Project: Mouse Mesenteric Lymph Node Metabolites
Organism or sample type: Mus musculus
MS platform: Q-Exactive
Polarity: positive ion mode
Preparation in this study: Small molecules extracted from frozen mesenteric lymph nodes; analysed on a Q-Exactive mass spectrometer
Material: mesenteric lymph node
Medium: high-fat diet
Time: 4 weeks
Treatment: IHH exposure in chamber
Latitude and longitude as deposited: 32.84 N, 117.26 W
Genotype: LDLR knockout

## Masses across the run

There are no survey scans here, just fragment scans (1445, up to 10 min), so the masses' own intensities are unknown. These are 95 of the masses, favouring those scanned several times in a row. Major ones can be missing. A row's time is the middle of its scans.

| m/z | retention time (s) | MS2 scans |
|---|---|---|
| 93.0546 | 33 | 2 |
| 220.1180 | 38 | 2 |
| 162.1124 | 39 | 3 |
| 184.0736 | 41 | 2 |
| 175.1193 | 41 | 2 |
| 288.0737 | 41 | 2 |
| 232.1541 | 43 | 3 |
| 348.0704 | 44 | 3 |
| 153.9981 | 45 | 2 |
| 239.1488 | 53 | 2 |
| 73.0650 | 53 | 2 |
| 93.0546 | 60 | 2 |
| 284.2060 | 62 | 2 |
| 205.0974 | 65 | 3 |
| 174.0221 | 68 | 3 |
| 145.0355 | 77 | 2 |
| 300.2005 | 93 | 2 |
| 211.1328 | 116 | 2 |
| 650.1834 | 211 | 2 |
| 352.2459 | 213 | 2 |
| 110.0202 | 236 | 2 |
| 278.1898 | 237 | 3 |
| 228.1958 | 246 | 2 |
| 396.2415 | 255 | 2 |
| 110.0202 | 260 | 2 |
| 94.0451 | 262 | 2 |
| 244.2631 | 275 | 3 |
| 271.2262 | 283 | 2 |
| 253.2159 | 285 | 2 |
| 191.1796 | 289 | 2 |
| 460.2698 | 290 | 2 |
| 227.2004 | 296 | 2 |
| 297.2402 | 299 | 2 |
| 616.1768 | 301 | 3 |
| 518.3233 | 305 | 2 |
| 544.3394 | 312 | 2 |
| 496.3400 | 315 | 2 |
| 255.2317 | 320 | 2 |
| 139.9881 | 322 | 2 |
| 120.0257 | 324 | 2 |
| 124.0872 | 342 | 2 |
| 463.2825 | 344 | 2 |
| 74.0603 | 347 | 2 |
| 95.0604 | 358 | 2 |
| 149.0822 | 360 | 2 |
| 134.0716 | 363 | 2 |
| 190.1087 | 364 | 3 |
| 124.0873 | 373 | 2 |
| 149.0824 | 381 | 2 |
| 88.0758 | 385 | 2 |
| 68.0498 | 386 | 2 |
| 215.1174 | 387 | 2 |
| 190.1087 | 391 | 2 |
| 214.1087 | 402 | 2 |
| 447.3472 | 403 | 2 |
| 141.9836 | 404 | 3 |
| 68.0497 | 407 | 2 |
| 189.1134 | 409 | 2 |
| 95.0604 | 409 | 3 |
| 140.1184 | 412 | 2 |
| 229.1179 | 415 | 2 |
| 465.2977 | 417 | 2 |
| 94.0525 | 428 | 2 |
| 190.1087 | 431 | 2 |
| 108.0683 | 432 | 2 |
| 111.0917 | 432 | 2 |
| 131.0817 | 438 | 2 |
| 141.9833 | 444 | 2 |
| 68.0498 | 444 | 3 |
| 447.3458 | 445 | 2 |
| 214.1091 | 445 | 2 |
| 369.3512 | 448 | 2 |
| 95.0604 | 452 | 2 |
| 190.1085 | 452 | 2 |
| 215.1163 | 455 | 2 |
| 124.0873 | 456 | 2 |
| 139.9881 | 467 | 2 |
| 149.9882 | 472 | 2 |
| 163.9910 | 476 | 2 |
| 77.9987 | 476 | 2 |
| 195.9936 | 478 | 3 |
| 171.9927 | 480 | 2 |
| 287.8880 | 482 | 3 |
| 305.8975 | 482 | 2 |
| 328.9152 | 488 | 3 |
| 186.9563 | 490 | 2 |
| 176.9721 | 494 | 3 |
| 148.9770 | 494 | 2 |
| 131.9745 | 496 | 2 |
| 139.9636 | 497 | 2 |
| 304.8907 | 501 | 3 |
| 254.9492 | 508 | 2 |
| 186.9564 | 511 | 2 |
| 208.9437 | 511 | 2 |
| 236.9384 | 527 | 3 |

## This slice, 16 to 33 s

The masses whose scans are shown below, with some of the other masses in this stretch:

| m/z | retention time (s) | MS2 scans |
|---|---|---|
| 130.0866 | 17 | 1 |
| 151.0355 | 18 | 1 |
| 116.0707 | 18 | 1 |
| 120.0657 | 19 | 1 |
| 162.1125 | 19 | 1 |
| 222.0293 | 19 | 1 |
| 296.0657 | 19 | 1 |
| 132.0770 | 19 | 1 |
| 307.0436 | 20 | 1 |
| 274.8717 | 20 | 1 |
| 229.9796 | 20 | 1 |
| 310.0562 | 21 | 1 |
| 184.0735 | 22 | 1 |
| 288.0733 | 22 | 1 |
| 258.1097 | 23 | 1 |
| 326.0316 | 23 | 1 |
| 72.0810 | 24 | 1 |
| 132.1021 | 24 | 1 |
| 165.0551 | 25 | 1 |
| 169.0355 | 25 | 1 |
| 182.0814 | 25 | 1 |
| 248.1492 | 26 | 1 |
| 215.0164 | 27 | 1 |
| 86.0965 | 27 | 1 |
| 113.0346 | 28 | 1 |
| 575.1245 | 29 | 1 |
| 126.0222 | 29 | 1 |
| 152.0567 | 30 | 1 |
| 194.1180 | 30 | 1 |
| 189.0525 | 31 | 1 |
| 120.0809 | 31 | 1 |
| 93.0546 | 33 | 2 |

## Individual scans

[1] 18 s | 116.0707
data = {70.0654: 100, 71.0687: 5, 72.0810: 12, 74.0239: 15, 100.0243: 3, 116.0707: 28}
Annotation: Likely Proline, O=C(O)C1CCCN1 (C5H9NO2, [M+H]+). Confidence 0.78. Class: Carboxylic acids and derivatives.
Peak formulas, by exact mass:
- 70.0654 C4H8N+ pyrrolinium (proline/pyrrolidine immonium)
- 72.0810 C4H10N+ loss of CO2
- 74.0239 C2H4NO2+ loss of C3H6
- 116.0707 precursor
Candidates for C5H9NO2 [M+H]+, with the chance of each:
- Proline, O=C(O)C1CCCN1 (0.78)
- none of these (0.22)

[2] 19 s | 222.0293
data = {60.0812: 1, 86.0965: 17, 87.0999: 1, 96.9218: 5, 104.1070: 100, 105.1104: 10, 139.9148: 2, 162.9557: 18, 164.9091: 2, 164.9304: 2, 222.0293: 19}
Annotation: Likely Phosphocholine, C[N+](C)(C)CCOP(=O)([O-])O (C5H14NO4P, [M+K]+). This scan alone may not settle the call. Confidence 0.76.
Peak formulas, by exact mass:
- 86.0965 C5H12N+
- 104.1070 C5H14NO+ choline
- 162.9557 C2H5KO4P+ loss of C3H9N
- 222.0293 precursor
Candidates for C5H14NO4P [M+K]+, with the chance of each:
- Phosphocholine, C[N+](C)(C)CCOP(=O)([O-])O (0.76)
- none of these (0.24)

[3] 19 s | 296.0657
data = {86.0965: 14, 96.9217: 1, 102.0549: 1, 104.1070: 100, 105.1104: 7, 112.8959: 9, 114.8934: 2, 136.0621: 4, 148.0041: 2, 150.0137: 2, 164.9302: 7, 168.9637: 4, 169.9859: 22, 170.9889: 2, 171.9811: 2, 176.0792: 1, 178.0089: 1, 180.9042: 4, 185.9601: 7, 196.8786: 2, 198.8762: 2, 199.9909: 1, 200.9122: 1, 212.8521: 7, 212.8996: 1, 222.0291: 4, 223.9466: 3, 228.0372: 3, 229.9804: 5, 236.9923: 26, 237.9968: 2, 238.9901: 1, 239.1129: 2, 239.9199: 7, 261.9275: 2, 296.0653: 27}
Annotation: Likely Glycero-3-phosphocholine, C[N+](C)(C)CCOP(=O)([O-])OCC(O)CO (C8H20NO6P, [M+K]+). Confidence 0.83. Class: Glycerophospholipids. Another ion of the same compound would help confirm this.
Peak formulas, by exact mass:
- 86.0965 C5H12N+
- 104.1070 C5H14NO+ choline
- 222.0291 C5H14KNO4P+ loss of C3H6O2
- 236.9923 C5H11KO6P+ (piece *CCOP(=O)([O-])OCC(O)CO)
- 296.0653 precursor

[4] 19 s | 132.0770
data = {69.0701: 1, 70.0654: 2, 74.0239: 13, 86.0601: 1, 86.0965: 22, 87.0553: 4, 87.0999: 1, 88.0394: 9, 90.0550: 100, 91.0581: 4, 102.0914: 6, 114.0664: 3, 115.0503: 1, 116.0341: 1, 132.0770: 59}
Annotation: Likely Creatine, CN(CC(=O)O)C(=N)N (C4H9N3O2, [M+H]+). Confidence 0.89. Class: Carboxylic acids and derivatives.
Peak formulas, by exact mass:
- 74.0239 C2H4NO2+ loss of C2H6N2
- 88.0394 C3H6NO2+ loss of CH4N2
- 90.0550 C3H8NO2+ loss of CH2N2
- 132.0770 precursor
Candidates for C4H9N3O2 [M+H]+, with the chance of each:
- Creatine, CN(CC(=O)O)C(=N)N (0.89)
- none of these (0.11)

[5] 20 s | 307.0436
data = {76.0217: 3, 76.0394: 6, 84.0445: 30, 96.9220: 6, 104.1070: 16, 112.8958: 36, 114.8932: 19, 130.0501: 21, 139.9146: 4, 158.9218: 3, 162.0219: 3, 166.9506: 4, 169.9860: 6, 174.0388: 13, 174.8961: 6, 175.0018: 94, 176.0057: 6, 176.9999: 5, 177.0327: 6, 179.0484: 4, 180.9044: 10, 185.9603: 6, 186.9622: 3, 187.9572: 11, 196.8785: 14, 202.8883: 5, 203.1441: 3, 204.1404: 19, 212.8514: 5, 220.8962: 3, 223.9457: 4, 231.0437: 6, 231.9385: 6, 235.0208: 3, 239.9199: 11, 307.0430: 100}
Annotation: Losses from the precursor: C5H8O4 to 175.0018. Low-mass fragments fit 130.0501 C5H8NO3+, 104.1070 C5H14NO+, 84.0445 C4H6NO+, 76.0394 C2H6NO2+.

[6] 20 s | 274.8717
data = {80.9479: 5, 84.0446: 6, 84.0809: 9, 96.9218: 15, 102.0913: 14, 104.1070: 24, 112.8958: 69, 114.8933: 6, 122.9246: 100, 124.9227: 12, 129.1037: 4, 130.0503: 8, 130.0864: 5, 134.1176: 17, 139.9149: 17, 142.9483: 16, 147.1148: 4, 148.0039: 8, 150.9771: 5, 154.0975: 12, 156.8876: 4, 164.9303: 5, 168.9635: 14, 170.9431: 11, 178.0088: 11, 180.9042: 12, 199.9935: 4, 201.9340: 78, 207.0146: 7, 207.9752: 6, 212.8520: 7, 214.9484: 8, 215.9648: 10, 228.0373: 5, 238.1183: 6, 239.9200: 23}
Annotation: No confident match or formula.

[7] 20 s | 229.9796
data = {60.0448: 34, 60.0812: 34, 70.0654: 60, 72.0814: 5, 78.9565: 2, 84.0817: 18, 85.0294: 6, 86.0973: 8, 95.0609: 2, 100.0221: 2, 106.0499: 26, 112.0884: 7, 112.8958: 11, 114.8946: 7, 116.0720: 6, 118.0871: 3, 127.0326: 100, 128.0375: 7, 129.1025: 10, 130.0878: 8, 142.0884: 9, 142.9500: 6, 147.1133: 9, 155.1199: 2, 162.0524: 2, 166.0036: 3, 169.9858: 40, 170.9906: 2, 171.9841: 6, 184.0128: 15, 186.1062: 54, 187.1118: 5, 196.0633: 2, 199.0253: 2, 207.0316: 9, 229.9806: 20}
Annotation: Unassigned.

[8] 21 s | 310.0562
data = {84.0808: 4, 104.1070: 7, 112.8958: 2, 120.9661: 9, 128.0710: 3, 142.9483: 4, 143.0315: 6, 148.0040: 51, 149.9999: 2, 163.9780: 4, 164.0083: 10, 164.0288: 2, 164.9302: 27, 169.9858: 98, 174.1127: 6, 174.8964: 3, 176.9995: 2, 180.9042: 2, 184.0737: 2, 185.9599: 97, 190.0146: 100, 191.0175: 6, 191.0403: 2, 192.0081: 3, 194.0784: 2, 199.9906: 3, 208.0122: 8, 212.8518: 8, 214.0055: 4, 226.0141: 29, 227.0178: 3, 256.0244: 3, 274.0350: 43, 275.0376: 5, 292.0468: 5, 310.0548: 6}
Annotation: Best ion formula, uncertain: C8H17NNaO8S+. Another ion of the same compound would help confirm this. Confidence 0.73.
Peak formulas, by exact mass:
- 104.1070 C5H14NO+
- 143.0315 C4H8NaO4+
- 148.0040 C2H7NNaO3S+
- 190.0146 C4H9NNaO4S+
- 292.0468 C8H15NNaO7S+ loss of H2O
- 310.0548 precursor

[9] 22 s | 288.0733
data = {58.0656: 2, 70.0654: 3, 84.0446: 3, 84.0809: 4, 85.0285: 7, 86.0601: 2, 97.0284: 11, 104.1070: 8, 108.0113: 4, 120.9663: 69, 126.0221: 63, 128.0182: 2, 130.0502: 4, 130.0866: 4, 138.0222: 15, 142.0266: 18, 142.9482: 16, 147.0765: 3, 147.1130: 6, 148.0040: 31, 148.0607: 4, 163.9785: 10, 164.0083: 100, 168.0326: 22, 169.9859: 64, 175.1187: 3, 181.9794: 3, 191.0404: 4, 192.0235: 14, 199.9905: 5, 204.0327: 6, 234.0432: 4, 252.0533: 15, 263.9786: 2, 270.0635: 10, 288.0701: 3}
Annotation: Best ion formula, uncertain: C8H18NO8S+. This scan alone may not settle the call. Some main peaks are unassigned, so the spectrum may be mixed.

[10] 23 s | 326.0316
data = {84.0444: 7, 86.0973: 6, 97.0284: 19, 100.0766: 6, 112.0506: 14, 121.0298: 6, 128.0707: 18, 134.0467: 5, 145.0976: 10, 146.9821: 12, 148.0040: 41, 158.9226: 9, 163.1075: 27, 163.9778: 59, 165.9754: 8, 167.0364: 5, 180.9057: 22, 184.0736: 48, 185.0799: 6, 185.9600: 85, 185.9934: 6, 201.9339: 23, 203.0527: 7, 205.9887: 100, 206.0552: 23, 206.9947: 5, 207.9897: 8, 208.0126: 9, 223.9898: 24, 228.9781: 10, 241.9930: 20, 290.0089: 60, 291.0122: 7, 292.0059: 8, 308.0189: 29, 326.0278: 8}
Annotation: Losses from the precursor: C6H10O5 to 163.9778. Low-mass fragments fit 100.0766 C5H10NO+, 86.0973 C5H12N+, 84.0444 C4H6NO+.

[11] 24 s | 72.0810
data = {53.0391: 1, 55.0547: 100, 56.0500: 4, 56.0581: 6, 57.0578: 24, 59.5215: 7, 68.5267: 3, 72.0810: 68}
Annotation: Composition C4H10N+; not identified further. Confidence 1.00.
Peak formulas, by exact mass:
- 55.0547 C4H7+ loss of NH3
- 56.0500 C3H6N+ loss of CH4
- 72.0810 precursor

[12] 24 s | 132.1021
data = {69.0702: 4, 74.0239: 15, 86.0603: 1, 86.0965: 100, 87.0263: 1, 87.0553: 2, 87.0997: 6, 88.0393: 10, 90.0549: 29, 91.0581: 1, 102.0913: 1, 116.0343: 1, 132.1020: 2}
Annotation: [M+H]+ of C6H13NO2; a weak lead is Leucine, CC(C)CC(N)C(=O)O or something close to it. Confidence 0.64. Class: Carboxylic acids and derivatives.
Peak formulas, by exact mass:
- 74.0239 C2H4NO2+ loss of C4H10
- 86.0965 C5H12N+ loss of CH2O2
- 88.0393 C3H6NO2+ loss of C3H8
- 90.0549 C3H8NO2+ loss of C3H6
- 132.1020 precursor

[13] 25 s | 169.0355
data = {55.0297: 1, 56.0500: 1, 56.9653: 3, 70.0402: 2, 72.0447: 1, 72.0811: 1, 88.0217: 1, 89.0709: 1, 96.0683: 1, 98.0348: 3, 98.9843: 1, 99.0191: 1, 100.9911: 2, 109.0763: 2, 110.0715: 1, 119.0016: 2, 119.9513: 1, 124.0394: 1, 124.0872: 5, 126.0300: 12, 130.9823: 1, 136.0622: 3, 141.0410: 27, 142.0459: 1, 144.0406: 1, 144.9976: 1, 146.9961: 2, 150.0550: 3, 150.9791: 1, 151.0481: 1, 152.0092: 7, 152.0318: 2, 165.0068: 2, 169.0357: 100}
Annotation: Likely Uric acid, O=c1[nH]c(=O)c2[nH]c(O)nc2[nH]1 (C5H4N4O3, [M+H]+). Confidence 0.83. Class: Imidazopyrimidines.
Peak formulas, by exact mass:
- 98.0348 C3H4N3O+ loss of C2HNO2
- 126.0300 C4H4N3O2+ loss of HNCO
- 141.0410 C4H5N4O2+ loss of CO
- 169.0357 precursor
Candidates for C5H4N4O3 [M+H]+, with the chance of each:
- Uric acid, O=c1[nH]c(=O)c2[nH]c(O)nc2[nH]1 (0.83)
- none of these (0.17)

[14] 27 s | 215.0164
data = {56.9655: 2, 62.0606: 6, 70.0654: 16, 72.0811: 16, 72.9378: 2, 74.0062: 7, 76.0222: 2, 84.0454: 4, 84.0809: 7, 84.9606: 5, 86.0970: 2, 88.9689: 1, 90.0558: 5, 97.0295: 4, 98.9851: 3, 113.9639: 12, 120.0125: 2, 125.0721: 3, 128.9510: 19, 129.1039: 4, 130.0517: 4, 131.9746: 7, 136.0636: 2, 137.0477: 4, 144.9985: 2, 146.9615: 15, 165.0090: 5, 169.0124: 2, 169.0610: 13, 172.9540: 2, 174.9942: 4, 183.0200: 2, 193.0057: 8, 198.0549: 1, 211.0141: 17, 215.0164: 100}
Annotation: Unassigned.

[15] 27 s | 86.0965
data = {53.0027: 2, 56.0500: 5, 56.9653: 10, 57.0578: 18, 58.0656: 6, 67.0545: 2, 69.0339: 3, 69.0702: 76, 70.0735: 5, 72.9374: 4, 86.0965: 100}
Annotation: C5H12N+; most likely C5H11N as [M+H]+. No structure assigned. Confidence 0.81.
Peak formulas, by exact mass:
- 56.0500 C3H6N+ loss of C2H6
- 58.0656 C3H8N+ loss of C2H4
- 69.0702 C5H9+ loss of NH3
- 86.0965 precursor

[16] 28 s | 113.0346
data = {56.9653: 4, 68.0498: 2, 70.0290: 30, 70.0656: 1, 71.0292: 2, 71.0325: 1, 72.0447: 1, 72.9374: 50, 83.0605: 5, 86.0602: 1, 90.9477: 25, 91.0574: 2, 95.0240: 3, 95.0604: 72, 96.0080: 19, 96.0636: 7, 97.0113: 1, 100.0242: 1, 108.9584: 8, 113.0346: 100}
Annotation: Likely Uracil, O=c1cc[nH]c(=O)[nH]1 (C4H4N2O2, [M+H]+).

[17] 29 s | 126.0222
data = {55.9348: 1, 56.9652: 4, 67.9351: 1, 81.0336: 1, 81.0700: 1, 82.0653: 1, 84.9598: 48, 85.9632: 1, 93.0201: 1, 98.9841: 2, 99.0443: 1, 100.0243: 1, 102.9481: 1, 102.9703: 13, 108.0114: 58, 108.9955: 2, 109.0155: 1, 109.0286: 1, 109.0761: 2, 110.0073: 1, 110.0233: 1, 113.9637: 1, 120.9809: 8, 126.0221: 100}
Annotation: Taurine, NCCS(=O)(=O)O; C2H7NO3S, [M+H]+. No standard was run.

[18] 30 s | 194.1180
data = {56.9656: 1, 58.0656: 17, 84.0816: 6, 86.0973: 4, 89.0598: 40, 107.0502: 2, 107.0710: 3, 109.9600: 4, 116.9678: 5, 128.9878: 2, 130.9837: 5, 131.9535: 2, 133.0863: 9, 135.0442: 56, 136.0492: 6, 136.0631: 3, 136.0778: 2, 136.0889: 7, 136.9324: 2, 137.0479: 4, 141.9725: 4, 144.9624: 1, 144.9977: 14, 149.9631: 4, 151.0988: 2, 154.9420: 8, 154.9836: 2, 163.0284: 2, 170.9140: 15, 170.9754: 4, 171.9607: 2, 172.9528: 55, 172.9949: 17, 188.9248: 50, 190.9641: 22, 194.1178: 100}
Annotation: Composition C11H16NO2+; not identified further. This scan alone may not settle the call.

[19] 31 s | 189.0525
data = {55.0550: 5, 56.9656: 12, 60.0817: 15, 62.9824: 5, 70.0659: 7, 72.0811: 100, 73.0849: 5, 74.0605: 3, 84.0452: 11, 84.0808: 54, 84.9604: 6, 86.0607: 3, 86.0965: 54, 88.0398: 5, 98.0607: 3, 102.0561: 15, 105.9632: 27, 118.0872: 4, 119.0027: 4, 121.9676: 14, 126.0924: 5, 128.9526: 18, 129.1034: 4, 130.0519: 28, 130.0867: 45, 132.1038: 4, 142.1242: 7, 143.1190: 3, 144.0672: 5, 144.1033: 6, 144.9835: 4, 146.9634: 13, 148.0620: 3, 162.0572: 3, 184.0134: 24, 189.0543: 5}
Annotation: Low-mass fragments fit 102.0561 C4H8NO2+, 88.0398 C3H6NO2+, 84.0808 C5H10N+, 84.0452 C4H6NO+, 72.0811 C4H10N+, 70.0659 C4H8N+.

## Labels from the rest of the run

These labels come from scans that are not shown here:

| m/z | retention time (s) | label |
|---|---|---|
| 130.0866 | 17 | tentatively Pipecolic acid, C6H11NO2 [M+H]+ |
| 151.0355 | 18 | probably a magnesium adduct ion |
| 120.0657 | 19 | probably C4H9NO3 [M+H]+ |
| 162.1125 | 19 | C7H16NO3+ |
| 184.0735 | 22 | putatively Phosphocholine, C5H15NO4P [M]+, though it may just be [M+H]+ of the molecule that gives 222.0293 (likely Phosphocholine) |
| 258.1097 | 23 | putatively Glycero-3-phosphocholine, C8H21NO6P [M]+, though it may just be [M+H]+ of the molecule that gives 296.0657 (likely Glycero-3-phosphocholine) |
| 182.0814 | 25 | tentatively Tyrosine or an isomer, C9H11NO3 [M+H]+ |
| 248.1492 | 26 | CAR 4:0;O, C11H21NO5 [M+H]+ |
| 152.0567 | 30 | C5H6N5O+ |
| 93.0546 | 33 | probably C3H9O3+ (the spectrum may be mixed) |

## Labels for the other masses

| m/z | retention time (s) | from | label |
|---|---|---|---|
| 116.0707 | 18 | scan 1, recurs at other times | likely Proline, C5H9NO2 [M+H]+ (perhaps background, or a peak's tail) |
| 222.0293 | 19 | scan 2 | likely Phosphocholine, C5H14NO4P [M+K]+ |
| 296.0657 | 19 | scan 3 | likely Glycero-3-phosphocholine, C8H20NO6P [M+K]+ |
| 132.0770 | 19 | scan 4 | likely Creatine, C4H9N3O2 [M+H]+ |
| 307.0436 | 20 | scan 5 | unassigned |
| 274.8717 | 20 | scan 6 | unassigned |
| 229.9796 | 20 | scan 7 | unassigned |
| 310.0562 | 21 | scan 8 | tentatively C8H17NNaO8S+ |
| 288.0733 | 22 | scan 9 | tentatively C8H18NO8S+ (the spectrum may be mixed) |
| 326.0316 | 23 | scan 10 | unassigned |
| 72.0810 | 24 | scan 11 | C4H10N+ |
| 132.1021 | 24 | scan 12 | tentatively Leucine or an isomer, C6H13NO2 [M+H]+ |
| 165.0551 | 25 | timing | probably [M+H-NH3]+ of the molecule that gives 182.0814 (tentatively Tyrosine or an isomer) |
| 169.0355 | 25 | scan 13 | likely Uric acid, C5H4N4O3 [M+H]+ |
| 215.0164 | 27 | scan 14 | unassigned |
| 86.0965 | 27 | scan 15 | probably C5H11N [M+H]+ |
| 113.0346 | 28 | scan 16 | likely Uracil, C4H4N2O2 [M+H]+ |
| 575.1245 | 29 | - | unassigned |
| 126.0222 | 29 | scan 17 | likely Taurine, C2H7NO3S [M+H]+ |
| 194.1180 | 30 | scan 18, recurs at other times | probably C11H16NO2+ (perhaps background, or a peak's tail) |
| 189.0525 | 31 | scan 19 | unassigned |
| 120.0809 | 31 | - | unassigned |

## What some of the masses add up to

- At 25 s, 2 masses probably come from one molecule, tentatively Tyrosine or an isomer (C9H11NO3): 182.0814 [M+H]+ and 165.0551 [M+H-NH3]+.